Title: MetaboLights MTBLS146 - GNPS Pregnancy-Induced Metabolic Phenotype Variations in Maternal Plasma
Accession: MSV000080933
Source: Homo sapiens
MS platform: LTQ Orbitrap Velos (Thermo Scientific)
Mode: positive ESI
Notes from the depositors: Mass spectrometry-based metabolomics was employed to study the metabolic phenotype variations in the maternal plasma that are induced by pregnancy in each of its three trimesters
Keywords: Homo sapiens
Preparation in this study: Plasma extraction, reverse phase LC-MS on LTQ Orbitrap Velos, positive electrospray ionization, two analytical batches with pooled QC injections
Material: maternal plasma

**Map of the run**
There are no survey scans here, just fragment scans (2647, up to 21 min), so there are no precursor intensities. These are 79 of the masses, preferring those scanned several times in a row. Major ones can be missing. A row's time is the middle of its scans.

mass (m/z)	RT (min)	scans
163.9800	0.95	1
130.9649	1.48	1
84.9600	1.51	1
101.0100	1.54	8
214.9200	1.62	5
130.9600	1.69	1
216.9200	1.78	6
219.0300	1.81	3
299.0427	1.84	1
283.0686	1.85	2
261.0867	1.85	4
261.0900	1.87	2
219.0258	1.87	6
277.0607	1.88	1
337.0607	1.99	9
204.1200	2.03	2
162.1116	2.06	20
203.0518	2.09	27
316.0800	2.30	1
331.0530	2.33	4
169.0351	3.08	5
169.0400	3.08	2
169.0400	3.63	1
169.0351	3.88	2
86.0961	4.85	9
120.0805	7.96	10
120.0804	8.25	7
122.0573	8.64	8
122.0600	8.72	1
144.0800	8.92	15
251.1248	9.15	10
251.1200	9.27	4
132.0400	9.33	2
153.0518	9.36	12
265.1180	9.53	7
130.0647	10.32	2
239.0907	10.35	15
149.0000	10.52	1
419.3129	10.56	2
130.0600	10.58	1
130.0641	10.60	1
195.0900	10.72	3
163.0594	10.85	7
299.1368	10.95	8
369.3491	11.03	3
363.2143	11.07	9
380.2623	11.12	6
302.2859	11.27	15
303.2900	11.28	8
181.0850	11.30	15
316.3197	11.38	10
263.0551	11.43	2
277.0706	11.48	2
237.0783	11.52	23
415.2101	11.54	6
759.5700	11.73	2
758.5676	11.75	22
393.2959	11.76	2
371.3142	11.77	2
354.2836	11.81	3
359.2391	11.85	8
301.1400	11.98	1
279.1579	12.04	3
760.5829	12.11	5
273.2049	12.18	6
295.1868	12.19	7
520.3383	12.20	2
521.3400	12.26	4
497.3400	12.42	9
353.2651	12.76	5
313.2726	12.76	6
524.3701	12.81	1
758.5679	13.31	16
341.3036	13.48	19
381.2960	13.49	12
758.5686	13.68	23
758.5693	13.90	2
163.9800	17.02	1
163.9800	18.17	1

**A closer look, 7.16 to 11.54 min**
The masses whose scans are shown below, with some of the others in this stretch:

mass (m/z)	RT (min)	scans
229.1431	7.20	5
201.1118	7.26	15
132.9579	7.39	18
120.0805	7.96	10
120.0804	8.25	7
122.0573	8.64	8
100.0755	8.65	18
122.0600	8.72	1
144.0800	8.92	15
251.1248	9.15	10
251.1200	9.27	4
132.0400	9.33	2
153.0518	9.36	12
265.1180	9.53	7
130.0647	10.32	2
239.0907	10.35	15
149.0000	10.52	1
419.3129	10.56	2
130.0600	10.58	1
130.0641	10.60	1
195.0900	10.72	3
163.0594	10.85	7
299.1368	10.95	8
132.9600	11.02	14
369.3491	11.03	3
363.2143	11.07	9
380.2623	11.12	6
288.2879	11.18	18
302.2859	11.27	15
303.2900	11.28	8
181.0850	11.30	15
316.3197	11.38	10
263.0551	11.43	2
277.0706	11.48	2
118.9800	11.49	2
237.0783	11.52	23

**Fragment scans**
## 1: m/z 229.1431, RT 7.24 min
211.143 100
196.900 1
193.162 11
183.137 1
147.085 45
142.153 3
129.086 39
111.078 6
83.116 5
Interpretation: Best ion formula, uncertain: C12H21O4+. This scan alone may not settle the call. Much of the strong signal is not assigned to this ion.

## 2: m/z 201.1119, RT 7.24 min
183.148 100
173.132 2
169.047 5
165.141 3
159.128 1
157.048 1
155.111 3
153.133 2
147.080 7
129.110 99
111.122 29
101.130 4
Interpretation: Best ion formula, uncertain: C10H17O4+. This scan alone may not settle the call. Much of the strong signal is not assigned to this ion.

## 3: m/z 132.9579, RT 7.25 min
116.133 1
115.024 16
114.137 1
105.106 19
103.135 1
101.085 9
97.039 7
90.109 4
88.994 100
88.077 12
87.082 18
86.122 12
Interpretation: Likely inorganic or metal-containing ion. This scan alone may not settle the call.

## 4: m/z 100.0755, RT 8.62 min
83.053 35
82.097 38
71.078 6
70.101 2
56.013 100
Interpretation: Ion formula C5H10NO+; adduct and structure open.
Annotated peaks: 56.013 C2H2NO+ (loss of C3H8)
Chance of each structure for C5H9NO [M+H]+: gamma-Valerolactam, CC1CCC(=O)N1: 20%; 1-(2-aminocyclopropyl)ethanone, CC(=O)C1CC1N: 9%; something else: 71%

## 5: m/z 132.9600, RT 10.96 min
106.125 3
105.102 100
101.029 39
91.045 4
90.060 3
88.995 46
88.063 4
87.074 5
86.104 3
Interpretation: Likely inorganic or metal-containing ion. This scan alone may not settle the call.

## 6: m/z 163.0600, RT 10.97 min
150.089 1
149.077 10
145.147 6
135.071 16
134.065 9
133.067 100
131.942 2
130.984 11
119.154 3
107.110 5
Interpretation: Best ion formula, uncertain: C6H11O5+. This scan alone may not settle the call. Much of the strong signal is not assigned to this ion.

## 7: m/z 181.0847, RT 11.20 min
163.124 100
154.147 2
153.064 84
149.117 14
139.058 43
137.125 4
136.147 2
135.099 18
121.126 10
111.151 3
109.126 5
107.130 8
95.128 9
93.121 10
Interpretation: Best ion formula, uncertain: C10H13O3+. This scan alone may not settle the call. Much of the strong signal is not assigned to this ion.

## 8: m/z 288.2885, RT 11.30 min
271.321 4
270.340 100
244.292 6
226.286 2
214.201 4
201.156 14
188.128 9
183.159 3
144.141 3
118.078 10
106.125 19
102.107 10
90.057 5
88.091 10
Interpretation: Best ion formula, uncertain: C17H38NO2+. This scan alone may not settle the call. Much of the strong signal is not assigned to this ion.

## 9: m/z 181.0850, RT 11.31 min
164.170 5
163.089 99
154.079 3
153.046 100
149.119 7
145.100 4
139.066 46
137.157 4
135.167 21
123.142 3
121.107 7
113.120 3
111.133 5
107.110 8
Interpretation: Best ion formula, uncertain: C10H13O3+. This scan alone may not settle the call. Much of the strong signal is not assigned to this ion.

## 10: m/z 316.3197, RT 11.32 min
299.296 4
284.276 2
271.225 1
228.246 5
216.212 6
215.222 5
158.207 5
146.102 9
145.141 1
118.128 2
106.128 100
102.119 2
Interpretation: Best ion formula, uncertain: C19H42NO2+. This scan alone may not settle the call. Much of the strong signal is not assigned to this ion.

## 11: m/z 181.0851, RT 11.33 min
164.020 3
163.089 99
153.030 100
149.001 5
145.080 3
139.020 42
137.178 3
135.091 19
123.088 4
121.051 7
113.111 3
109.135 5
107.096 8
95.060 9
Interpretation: Best ion formula, uncertain: C10H13O3+. This scan alone may not settle the call. Much of the strong signal is not assigned to this ion.

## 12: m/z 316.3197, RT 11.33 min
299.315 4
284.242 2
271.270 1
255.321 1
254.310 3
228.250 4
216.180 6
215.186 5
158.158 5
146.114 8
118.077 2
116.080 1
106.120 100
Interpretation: Best ion formula, uncertain: C19H42NO2+. This scan alone may not settle the call. Much of the strong signal is not assigned to this ion.

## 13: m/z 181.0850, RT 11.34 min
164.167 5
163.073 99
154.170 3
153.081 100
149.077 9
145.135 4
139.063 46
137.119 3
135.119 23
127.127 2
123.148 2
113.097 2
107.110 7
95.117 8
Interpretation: Best ion formula, uncertain: C10H13O3+. This scan alone may not settle the call. Much of the strong signal is not assigned to this ion.

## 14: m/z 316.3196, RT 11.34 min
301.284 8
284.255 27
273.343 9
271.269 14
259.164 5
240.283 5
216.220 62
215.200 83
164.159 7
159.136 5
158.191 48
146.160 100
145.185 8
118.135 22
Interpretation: Best ion formula, uncertain: C19H42NO2+. This scan alone may not settle the call. Much of the strong signal is not assigned to this ion.

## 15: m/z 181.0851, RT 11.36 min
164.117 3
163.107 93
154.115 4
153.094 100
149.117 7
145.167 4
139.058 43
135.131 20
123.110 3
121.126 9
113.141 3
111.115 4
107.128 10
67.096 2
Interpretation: Best ion formula, uncertain: C10H13O3+. This scan alone may not settle the call. Much of the strong signal is not assigned to this ion.

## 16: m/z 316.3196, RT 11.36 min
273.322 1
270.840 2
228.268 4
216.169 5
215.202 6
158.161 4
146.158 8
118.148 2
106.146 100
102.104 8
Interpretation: Best ion formula, uncertain: C19H42NO2+. This scan alone may not settle the call. Much of the strong signal is not assigned to this ion.

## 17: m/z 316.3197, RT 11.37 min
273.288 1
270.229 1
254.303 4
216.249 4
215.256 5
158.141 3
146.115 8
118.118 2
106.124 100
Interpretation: Best ion formula, uncertain: C19H42NO2+. This scan alone may not settle the call. Much of the strong signal is not assigned to this ion.

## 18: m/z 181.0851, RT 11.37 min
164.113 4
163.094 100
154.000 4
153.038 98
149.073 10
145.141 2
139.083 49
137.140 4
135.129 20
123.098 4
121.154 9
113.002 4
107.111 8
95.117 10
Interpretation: Best ion formula, uncertain: C10H13O3+. This scan alone may not settle the call. Much of the strong signal is not assigned to this ion.

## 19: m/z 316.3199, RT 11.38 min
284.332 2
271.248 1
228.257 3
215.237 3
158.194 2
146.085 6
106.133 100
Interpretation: Best ion formula, uncertain: C19H42NO2+. This scan alone may not settle the call. Much of the strong signal is not assigned to this ion.

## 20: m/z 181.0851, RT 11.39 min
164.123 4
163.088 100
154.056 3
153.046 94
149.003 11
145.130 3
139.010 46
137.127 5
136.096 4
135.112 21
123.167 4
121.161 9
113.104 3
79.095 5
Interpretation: Best ion formula, uncertain: C10H13O3+. This scan alone may not settle the call. Much of the strong signal is not assigned to this ion.

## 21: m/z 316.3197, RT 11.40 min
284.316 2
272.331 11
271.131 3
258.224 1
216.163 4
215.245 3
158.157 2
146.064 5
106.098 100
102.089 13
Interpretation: Best ion formula, uncertain: C19H42NO2+. This scan alone may not settle the call. Much of the strong signal is not assigned to this ion.

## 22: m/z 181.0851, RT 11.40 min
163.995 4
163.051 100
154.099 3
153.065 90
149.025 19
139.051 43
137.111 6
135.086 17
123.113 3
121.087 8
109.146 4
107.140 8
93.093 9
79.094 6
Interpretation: Best ion formula, uncertain: C10H13O3+. This scan alone may not settle the call. Much of the strong signal is not assigned to this ion.

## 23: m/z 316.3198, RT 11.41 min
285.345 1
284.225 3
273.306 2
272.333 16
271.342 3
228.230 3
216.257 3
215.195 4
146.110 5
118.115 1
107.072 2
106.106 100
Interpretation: Best ion formula, uncertain: C19H42NO2+. This scan alone may not settle the call. Much of the strong signal is not assigned to this ion.

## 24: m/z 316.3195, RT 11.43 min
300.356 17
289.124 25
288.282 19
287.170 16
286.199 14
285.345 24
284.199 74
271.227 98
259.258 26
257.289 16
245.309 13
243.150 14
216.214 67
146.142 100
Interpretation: Best ion formula, uncertain: C19H42NO2+. This scan alone may not settle the call. Much of the strong signal is not assigned to this ion.

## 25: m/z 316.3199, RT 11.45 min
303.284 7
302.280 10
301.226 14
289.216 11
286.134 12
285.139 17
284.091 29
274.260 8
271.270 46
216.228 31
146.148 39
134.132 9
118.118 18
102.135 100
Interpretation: Best ion formula, uncertain: C19H42NO2+. This scan alone may not settle the call. Much of the strong signal is not assigned to this ion.

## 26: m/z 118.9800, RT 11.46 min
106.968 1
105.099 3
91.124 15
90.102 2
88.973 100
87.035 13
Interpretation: Likely inorganic or metal-containing ion. This scan alone may not settle the call.

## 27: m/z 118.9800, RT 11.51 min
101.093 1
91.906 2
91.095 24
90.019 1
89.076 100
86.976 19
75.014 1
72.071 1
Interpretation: Likely inorganic or metal-containing ion. This scan alone may not settle the call.

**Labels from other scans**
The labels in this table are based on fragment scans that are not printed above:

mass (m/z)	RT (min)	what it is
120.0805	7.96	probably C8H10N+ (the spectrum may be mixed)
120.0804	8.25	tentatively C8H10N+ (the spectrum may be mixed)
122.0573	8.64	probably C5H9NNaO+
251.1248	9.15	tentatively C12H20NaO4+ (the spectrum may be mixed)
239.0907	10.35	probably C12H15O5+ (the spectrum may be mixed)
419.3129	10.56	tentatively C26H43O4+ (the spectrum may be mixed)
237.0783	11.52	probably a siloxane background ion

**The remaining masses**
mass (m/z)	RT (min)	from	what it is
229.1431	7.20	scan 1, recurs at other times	tentatively C12H21O4+ (the spectrum may be mixed) (perhaps background, or a peak's tail)
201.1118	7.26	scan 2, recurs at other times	tentatively C10H17O4+ (the spectrum may be mixed) (perhaps background, or a peak's tail)
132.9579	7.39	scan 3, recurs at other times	probably an inorganic or metal-containing ion (perhaps background, or a peak's tail)
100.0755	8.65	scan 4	C5H10NO+
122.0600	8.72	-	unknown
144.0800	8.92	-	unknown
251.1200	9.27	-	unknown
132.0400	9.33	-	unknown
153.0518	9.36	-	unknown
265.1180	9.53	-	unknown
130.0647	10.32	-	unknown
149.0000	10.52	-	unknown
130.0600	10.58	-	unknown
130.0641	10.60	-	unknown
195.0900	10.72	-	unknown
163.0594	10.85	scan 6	tentatively C6H11O5+ (the spectrum may be mixed)
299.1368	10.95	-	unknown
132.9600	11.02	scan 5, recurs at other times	probably an inorganic or metal-containing ion (perhaps background, or a peak's tail)
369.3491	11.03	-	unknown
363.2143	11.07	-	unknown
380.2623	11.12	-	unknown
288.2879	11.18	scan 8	tentatively C17H38NO2+ (the spectrum may be mixed)
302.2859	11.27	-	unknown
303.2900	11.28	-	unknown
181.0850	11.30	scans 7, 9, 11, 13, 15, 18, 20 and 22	tentatively C10H13O3+ (the spectrum may be mixed)
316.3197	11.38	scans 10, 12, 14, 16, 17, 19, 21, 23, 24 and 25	tentatively C19H42NO2+ (the spectrum may be mixed)
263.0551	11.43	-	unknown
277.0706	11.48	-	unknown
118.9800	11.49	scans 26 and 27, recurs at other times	probably an inorganic or metal-containing ion (perhaps background, or a peak's tail)